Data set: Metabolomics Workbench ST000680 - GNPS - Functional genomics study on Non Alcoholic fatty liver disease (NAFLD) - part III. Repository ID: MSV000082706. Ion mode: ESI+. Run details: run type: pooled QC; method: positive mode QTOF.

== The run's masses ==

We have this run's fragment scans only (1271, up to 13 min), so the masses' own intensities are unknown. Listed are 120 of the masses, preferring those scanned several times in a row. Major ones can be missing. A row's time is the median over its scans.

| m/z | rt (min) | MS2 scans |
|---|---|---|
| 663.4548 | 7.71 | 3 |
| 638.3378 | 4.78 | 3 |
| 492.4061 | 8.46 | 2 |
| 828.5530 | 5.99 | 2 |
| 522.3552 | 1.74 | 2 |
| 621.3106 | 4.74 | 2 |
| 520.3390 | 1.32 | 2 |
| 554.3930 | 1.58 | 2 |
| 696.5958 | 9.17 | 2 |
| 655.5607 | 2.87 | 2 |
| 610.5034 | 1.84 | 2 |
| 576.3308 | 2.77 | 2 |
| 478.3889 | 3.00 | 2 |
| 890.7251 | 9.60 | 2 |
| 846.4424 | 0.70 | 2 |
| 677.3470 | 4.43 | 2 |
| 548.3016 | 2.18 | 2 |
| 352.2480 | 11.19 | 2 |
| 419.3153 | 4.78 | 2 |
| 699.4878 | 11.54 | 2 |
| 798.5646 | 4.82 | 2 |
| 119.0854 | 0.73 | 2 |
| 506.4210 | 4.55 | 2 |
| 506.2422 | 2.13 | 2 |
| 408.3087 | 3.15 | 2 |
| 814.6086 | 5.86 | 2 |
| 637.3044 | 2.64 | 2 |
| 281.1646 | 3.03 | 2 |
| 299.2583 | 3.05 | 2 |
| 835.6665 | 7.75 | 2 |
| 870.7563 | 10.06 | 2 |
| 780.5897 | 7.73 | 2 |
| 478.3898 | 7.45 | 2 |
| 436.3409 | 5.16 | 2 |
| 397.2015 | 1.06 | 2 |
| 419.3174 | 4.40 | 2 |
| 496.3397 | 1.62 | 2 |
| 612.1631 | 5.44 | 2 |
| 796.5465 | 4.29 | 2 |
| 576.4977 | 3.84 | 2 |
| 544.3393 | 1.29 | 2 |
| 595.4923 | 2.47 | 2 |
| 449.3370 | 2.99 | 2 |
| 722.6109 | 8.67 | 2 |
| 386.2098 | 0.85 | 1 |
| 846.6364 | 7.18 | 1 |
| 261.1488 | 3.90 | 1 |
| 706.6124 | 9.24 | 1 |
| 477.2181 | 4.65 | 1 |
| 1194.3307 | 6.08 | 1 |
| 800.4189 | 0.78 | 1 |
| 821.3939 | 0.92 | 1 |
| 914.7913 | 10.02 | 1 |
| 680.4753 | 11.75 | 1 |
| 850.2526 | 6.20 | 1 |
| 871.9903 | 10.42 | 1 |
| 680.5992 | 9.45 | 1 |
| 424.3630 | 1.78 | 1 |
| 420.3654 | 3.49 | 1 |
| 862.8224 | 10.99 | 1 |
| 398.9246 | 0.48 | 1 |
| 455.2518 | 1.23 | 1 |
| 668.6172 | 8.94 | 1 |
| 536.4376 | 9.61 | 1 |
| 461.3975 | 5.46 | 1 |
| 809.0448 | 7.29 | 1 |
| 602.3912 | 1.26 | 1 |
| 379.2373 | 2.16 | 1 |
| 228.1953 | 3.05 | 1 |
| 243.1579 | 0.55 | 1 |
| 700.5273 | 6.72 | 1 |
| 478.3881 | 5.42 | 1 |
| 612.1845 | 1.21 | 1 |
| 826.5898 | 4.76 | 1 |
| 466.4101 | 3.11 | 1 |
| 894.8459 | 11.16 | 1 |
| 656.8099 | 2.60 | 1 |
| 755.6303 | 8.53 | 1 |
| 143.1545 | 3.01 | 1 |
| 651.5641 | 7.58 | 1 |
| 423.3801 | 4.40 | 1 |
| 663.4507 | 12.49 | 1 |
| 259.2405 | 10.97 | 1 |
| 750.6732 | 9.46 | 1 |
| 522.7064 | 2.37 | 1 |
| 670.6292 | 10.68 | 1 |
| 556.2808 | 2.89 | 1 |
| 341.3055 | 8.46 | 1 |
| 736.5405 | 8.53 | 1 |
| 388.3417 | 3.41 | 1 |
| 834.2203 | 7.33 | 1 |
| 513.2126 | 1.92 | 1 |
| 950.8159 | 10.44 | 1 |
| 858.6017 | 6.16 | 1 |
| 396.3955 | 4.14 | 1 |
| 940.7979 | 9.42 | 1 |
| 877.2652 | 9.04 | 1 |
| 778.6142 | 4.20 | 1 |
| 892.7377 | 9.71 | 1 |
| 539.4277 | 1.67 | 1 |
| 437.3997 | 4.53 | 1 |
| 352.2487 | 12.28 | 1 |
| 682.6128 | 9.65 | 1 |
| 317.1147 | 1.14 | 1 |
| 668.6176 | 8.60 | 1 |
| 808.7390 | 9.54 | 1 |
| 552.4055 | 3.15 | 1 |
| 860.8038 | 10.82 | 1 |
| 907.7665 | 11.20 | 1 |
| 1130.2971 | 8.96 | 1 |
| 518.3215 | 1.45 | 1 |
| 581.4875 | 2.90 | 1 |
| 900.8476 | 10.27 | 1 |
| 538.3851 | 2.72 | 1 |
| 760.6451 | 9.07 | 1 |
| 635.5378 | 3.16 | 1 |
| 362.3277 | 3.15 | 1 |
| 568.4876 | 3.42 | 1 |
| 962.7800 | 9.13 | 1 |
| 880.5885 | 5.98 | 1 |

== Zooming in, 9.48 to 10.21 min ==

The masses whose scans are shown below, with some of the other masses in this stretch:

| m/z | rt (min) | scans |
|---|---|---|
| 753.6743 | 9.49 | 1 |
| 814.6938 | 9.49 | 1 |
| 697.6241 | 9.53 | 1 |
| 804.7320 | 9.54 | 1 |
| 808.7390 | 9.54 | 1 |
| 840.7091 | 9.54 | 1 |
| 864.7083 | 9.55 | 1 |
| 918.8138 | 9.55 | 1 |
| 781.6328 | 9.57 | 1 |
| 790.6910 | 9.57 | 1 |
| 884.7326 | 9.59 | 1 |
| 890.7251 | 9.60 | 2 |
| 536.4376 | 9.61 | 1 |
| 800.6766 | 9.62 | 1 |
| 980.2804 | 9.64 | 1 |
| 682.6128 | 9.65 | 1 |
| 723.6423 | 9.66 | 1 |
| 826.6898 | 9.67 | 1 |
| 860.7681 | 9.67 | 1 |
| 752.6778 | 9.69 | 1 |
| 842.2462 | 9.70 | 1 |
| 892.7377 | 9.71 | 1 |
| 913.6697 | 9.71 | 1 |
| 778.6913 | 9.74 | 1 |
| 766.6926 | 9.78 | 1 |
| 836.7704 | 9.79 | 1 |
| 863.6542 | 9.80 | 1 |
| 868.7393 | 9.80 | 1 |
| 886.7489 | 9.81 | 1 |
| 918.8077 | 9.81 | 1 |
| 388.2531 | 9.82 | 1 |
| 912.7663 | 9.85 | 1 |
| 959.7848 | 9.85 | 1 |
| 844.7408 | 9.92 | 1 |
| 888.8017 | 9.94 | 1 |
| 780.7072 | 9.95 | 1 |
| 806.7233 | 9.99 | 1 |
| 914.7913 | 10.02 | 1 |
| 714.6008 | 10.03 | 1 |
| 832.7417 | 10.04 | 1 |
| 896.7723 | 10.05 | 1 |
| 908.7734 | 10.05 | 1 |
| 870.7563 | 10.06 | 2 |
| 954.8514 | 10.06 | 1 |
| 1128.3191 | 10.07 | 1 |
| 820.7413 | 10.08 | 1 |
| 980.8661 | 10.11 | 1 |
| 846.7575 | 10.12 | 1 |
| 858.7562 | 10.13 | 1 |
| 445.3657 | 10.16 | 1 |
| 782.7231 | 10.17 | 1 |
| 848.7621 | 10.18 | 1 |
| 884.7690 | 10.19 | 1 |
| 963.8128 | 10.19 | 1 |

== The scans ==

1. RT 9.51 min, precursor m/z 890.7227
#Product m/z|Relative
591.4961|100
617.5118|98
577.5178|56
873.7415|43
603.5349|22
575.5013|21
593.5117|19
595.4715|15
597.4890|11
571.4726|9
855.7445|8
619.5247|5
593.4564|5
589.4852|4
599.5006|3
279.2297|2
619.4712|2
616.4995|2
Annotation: Best ion formula, uncertain: C57H96NO6+.
Assigned peaks: 571.4726: C37H63O4+ | 575.5013: C37H67O4+ | 577.5178: C37H69O4+ | 591.4961: C37H67O5+ | 593.4564: C39H61O4+ | 593.5117: C37H69O5+ | 595.4715: C39H63O4+ | 597.4890: C39H65O4+ | 603.5349: C39H71O4+ | 617.5118: C39H69O5+ | 619.5247: C39H71O5+

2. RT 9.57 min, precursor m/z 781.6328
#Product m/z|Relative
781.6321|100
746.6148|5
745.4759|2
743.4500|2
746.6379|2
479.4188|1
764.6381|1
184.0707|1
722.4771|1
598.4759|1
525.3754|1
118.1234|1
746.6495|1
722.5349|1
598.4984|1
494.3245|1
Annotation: Composition C48H86NaO6+; not identified further. This ion alone may not settle the call.

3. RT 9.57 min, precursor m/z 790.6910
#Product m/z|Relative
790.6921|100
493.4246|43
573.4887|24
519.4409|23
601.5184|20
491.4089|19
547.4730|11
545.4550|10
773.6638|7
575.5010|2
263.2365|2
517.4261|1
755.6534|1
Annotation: Lipid: TG 46:3 (C49H88O6, [M+NH4]+). Sum composition; the individual chains are not resolved.
Assigned peaks: 491.4089: C31H55O4+ | 493.4246: C31H57O4+ | 519.4409: C33H59O4+ | 545.4550: C35H61O4+ | 547.4730: C35H63O4+ | 573.4887: C37H65O4+ | 575.5010: C37H67O4+ | 601.5184: C39H69O4+ | 773.6638: C49H89O6+ | 790.6921: precursor

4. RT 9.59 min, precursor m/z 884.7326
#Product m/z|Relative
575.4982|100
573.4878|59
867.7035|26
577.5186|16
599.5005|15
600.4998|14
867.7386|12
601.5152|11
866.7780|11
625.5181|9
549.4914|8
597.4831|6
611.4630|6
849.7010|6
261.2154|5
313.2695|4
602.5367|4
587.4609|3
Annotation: Composition C55H98NO7+; not identified further. Class: Glycerolipids.
Assigned peaks: 573.4878: C37H65O4+ | 577.5186: C37H69O4+ | 597.4831: C39H65O4+ | 599.5005: C39H67O4+ | 600.4998: C38H66NO4+ | 601.5152: C39H69O4+ | 602.5367: C35H72NO6+ | 611.4630: C39H63O5+ | 625.5181: C41H69O4+ | 849.7010: C55H93O6+ | 867.7035: C55H95O7+

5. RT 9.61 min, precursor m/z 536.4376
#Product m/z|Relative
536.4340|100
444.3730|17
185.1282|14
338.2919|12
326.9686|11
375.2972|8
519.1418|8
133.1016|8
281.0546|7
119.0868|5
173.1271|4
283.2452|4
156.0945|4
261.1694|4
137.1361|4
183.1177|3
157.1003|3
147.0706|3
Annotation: Fragments with one fitting formula: 157.1003 C12H13+, 133.1016 C10H13+. No confident formula. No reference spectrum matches.

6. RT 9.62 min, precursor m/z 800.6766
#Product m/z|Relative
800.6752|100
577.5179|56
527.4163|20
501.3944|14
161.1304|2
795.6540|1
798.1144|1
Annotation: Best ion formula, uncertain: C50H90NO6+.
Assigned peaks: 501.3944: C32H53O4+ | 577.5179: C37H69O4+ | 800.6752: precursor

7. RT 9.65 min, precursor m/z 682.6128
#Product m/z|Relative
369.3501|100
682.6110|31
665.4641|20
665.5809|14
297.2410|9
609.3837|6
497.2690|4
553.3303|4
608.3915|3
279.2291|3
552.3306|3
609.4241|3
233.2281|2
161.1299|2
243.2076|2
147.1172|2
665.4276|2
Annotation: Probably CE 18:2;O, C45H76O3, as [M+NH4]+. This scan alone may not settle the call.
Assigned peaks: 297.2410: C18H33O3+ | 369.3501: C27H45+ | 682.6110: precursor

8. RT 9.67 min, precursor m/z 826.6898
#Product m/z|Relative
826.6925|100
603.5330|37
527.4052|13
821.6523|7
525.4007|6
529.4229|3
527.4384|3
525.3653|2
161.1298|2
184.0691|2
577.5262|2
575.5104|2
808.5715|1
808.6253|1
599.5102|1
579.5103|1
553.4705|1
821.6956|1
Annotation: Best ion formula, uncertain: C52H92NO6+.
Assigned peaks: 525.4007: C30H55NO6+• | 527.4052: C34H55O4+ | 529.4229: C34H57O4+ | 603.5330: C39H71O4+ | 826.6925: precursor

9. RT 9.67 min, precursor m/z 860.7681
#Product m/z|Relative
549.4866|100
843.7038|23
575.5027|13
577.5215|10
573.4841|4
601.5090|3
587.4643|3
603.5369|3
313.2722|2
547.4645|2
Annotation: Ion C54H102NO6+, likely [M+NH4]+ of C54H98O6; structure open. Class: Glycerolipids.
Assigned peaks: 549.4866: C35H65O4+ | 575.5027: C37H67O4+ | 577.5215: C37H69O4+

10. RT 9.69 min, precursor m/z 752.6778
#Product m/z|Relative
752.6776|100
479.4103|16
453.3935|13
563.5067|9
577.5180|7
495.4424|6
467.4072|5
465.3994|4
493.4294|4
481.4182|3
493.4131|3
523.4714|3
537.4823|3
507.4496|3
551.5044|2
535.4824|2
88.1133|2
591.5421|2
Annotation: Composition C46H90NO6+; not identified further. Class: Glycerolipids.
Assigned peaks: 453.3935: C28H53O4+ | 467.4072: C29H55O4+ | 479.4103: C30H55O4+ | 493.4131: C30H55NO4+• | 495.4424: C31H59O4+ | 523.4714: C33H63O4+ | 551.5044: C35H67O4+ | 577.5180: C37H69O4+ | 752.6776: precursor

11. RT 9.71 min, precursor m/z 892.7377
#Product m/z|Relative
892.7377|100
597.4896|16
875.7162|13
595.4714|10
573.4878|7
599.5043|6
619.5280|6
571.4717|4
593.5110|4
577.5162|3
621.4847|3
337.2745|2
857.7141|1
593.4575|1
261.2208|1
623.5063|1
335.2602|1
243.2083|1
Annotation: Lipid: TG 54:8 (C57H94O6, [M+NH4]+).
Assigned peaks: 261.2208: C18H29O+ | 337.2745: C21H37O3+ | 571.4717: C37H63O4+ | 573.4878: C37H65O4+ | 577.5162: C37H69O4+ | 593.4575: C39H61O4+ | 593.5110: C37H69O5+ | 595.4714: C39H63O4+ | 597.4896: C39H65O4+ | 599.5043: C39H67O4+ | 619.5280: C39H71O5+ | 621.4847: C41H65O4+ | 623.5063: C41H67O4+ | 875.7162: C57H95O6+ | 892.7377: precursor

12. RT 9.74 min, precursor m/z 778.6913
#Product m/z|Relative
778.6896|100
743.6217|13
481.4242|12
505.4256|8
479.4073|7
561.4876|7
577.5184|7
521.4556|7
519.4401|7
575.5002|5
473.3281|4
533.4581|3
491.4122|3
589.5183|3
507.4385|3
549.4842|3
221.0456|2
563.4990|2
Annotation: triacylglycerol; TG 45:2; C48H88O6; [M+NH4]+.
Assigned peaks: 479.4073: C30H55O4+ | 481.4242: C30H57O4+ | 505.4256: C32H57O4+ | 507.4385: C32H59O4+ | 519.4401: C33H59O4+ | 521.4556: C33H61O4+ | 533.4581: C34H61O4+ | 549.4842: C35H65O4+ | 561.4876: C36H65O4+ | 563.4990: C36H67O4+ | 575.5002: C37H67O4+ | 577.5184: C37H69O4+ | 589.5183: C38H69O4+ | 778.6896: precursor

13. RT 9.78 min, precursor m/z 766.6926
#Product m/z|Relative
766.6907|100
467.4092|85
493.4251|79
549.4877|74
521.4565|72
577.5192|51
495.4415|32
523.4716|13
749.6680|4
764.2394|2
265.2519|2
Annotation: Level 3: TG 44:1 | C47H88O6 | [M+NH4]+. Only the total of carbons and double bonds is known.
Assigned peaks: 467.4092: C29H55O4+ | 493.4251: C31H57O4+ | 495.4415: C31H59O4+ | 521.4565: C33H61O4+ | 523.4716: C33H63O4+ | 549.4877: C35H65O4+ | 577.5192: C37H69O4+ | 749.6680: C47H89O6+ | 766.6907: precursor

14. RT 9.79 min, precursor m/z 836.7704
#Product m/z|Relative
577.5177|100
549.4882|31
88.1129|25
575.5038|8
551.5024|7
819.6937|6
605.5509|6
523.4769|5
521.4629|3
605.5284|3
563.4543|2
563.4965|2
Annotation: Composition C52H102NO6+; not identified further. Class: Glycerolipids.
Assigned peaks: 549.4882: C35H65O4+ | 551.5024: C35H67O4+ | 577.5177: C37H69O4+ | 605.5509: C39H73O4+

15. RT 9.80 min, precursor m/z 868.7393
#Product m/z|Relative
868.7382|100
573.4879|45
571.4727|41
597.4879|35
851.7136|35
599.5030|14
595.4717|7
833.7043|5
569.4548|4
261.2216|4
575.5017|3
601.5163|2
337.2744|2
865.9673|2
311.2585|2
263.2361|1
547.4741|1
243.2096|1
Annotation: [M+NH4]+ of TG 52:6, C55H94O6 (rule-based lipid annotation). Only the total of carbons and double bonds is known.
Assigned peaks: 261.2216: C18H29O+ | 337.2744: C21H37O3+ | 569.4548: C37H61O4+ | 571.4727: C37H63O4+ | 573.4879: C37H65O4+ | 575.5017: C37H67O4+ | 595.4717: C39H63O4+ | 597.4879: C39H65O4+ | 599.5030: C39H67O4+ | 601.5163: C39H69O4+ | 833.7043: C55H93O5+ | 851.7136: C55H95O6+ | 868.7382: precursor

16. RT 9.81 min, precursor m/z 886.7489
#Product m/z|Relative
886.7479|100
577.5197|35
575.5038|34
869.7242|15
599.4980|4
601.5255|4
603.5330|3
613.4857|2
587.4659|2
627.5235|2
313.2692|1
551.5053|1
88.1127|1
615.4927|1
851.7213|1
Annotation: Best ion formula, uncertain: C55H100NO7+.
Assigned peaks: 575.5038: C37H67O4+ | 577.5197: C37H69O4+ | 587.4659: C37H63O5+ | 603.5330: C39H71O4+ | 613.4857: C39H65O5+ | 869.7242: C55H97O7+ | 886.7479: precursor

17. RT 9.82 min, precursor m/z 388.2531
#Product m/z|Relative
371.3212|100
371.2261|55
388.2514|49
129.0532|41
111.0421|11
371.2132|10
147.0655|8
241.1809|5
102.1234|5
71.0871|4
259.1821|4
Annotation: Best ion formula, uncertain: C16H38NO9+.

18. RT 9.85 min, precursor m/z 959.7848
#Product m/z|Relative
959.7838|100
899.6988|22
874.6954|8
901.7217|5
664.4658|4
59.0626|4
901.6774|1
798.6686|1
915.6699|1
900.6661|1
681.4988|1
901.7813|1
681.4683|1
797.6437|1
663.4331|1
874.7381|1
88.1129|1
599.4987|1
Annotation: Best ion formula, uncertain: C61H103N2O6+. This ion alone may not settle the call.
Assigned peaks: 664.4658: C42H64O6+• | 874.6954: C56H92NO6+ | 899.6988: C58H93NO6+• | 901.7217: C59H97O6+ | 959.7838: precursor

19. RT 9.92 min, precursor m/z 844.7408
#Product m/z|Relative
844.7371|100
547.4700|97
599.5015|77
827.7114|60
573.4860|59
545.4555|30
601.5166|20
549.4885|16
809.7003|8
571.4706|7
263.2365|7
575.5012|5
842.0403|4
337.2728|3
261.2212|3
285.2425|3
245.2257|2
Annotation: Lipid: TG 50:4 (C53H94O6, [M+NH4]+). Only the total of carbons and double bonds is known.
Assigned peaks: 263.2365: C18H31O+ | 545.4555: C35H61O4+ | 547.4700: C35H63O4+ | 549.4885: C35H65O4+ | 571.4706: C37H63O4+ | 573.4860: C37H65O4+ | 575.5012: C37H67O4+ | 599.5015: C39H67O4+ | 601.5166: C39H69O4+ | 809.7003: C53H93O5+ | 827.7114: C53H95O6+ | 844.7371: precursor

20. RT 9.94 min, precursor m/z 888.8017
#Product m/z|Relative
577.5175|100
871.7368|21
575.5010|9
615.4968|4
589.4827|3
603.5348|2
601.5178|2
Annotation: Ion C56H106NO6+, likely [M+NH4]+ of C56H102O6; structure open.
Assigned peaks: 575.5010: C37H67O4+ | 577.5175: C37H69O4+

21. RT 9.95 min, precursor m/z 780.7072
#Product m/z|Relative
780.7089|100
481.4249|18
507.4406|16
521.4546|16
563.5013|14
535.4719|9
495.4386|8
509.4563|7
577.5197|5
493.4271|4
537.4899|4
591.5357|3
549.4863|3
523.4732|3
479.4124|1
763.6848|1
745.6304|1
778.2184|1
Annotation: Level 3: TG 45:1 | C48H90O6 | [M+NH4]+.
Assigned peaks: 481.4249: C30H57O4+ | 493.4271: C31H57O4+ | 495.4386: C31H59O4+ | 507.4406: C32H59O4+ | 509.4563: C32H61O4+ | 521.4546: C33H61O4+ | 523.4732: C33H63O4+ | 535.4719: C34H63O4+ | 537.4899: C34H65O4+ | 549.4863: C35H65O4+ | 563.5013: C36H67O4+ | 577.5197: C37H69O4+ | 591.5357: C38H71O4+ | 763.6848: C48H91O6+ | 780.7089: precursor

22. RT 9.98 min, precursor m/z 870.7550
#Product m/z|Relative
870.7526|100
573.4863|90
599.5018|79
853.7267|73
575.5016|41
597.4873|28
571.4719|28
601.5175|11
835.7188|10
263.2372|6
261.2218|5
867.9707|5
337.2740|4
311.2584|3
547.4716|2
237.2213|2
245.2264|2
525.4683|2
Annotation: triacylglycerol; TG 52:5; C55H96O6; [M+NH4]+.
Assigned peaks: 261.2218: C18H29O+ | 263.2372: C18H31O+ | 337.2740: C21H37O3+ | 571.4719: C37H63O4+ | 573.4863: C37H65O4+ | 575.5016: C37H67O4+ | 597.4873: C39H65O4+ | 599.5018: C39H67O4+ | 601.5175: C39H69O4+ | 835.7188: C55H95O5+ | 853.7267: C55H97O6+ | 870.7526: precursor

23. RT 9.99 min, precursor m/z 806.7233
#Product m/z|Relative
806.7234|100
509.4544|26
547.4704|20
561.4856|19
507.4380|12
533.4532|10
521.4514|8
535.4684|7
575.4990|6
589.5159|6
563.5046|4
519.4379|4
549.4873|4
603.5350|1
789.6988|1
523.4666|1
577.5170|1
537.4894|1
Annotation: Level 3: TG 47:2 | C50H92O6 | [M+NH4]+.
Assigned peaks: 507.4380: C32H59O4+ | 509.4544: C32H61O4+ | 519.4379: C33H59O4+ | 533.4532: C34H61O4+ | 535.4684: C34H63O4+ | 547.4704: C35H63O4+ | 549.4873: C35H65O4+ | 561.4856: C36H65O4+ | 563.5046: C36H67O4+ | 575.4990: C37H67O4+ | 577.5170: C37H69O4+ | 589.5159: C38H69O4+ | 603.5350: C39H71O4+ | 789.6988: C50H93O6+ | 806.7234: precursor

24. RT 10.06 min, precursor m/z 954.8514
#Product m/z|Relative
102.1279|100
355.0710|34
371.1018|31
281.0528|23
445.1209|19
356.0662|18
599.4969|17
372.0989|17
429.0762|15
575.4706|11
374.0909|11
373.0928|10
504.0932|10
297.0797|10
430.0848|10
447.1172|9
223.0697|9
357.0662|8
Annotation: Fragments with one fitting formula: 102.1279 C6H16N+. No confident formula. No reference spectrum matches.

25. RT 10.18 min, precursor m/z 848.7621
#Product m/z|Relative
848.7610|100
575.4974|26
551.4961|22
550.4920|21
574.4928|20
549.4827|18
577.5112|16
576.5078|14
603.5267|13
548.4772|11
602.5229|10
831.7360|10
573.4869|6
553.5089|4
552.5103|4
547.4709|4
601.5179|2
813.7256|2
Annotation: Composition C53H100NO6+; not identified further. The selected precursor is its M+2 isotope peak.

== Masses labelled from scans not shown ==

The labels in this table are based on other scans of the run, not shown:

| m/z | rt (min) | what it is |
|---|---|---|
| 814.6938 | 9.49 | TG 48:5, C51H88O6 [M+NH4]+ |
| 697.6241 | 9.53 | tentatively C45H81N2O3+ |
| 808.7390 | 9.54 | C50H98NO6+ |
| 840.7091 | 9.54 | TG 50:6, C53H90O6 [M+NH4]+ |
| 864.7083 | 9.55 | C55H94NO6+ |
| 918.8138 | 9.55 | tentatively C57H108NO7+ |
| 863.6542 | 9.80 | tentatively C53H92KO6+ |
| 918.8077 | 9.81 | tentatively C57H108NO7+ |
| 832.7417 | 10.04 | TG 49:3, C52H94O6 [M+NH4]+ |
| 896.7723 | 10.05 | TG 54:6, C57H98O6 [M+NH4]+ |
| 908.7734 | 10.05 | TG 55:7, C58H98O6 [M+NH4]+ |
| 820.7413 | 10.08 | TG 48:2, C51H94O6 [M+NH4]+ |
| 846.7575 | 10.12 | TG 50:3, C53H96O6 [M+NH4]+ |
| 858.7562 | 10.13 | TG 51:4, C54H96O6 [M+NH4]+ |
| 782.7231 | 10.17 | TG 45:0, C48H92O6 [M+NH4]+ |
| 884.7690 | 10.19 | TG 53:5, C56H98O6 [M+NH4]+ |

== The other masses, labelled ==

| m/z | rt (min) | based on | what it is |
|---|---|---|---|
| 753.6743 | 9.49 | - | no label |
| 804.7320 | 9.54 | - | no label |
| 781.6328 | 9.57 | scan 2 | probably C48H86NaO6+ |
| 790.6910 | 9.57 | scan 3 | TG 46:3, C49H88O6 [M+NH4]+ |
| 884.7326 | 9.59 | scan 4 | C55H98NO7+ |
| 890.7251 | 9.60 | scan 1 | tentatively C57H96NO6+ |
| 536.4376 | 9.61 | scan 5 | no label |
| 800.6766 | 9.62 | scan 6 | tentatively C50H90NO6+ |
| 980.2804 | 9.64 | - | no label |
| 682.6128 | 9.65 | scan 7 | likely CE 18:2;O, C45H76O3 [M+NH4]+ |
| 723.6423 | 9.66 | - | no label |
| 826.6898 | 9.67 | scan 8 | tentatively C52H92NO6+ |
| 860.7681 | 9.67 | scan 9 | probably C54H98O6 [M+NH4]+ |
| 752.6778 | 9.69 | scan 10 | C46H90NO6+ |
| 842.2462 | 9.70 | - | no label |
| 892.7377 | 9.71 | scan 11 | TG 54:8, C57H94O6 [M+NH4]+ |
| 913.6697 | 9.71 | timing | probably [M+K]+ of the molecule that gives 892.7377 (TG 54:8) |
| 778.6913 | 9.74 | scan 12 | TG 45:2, C48H88O6 [M+NH4]+ |
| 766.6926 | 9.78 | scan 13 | TG 44:1, C47H88O6 [M+NH4]+ |
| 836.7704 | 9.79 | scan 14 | C52H102NO6+ |
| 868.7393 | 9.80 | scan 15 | TG 52:6, C55H94O6 [M+NH4]+ |
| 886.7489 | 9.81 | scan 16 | tentatively C55H100NO7+ |
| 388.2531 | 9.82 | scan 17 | tentatively C16H38NO9+ |
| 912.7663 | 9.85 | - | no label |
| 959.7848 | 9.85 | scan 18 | tentatively C61H103N2O6+ |
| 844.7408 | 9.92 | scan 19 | TG 50:4, C53H94O6 [M+NH4]+ |
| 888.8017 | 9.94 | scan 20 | probably C56H102O6 [M+NH4]+ |
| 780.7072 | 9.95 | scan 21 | TG 45:1, C48H90O6 [M+NH4]+ |
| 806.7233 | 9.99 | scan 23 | TG 47:2, C50H92O6 [M+NH4]+ |
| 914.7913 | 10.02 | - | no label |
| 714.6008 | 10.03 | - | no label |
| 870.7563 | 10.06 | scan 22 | TG 52:5, C55H96O6 [M+NH4]+ |
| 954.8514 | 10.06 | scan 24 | no label |
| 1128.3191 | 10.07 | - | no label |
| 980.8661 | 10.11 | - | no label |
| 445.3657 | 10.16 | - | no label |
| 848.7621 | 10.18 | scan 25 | perhaps an isotope peak of C53H100NO6+ |
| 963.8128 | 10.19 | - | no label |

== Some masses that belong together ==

- At 9.71 min, 2 masses probably come from one molecule, TG 54:8 (C57H94O6): 892.7377 [M+NH4]+ and 913.6697 [M+K]+.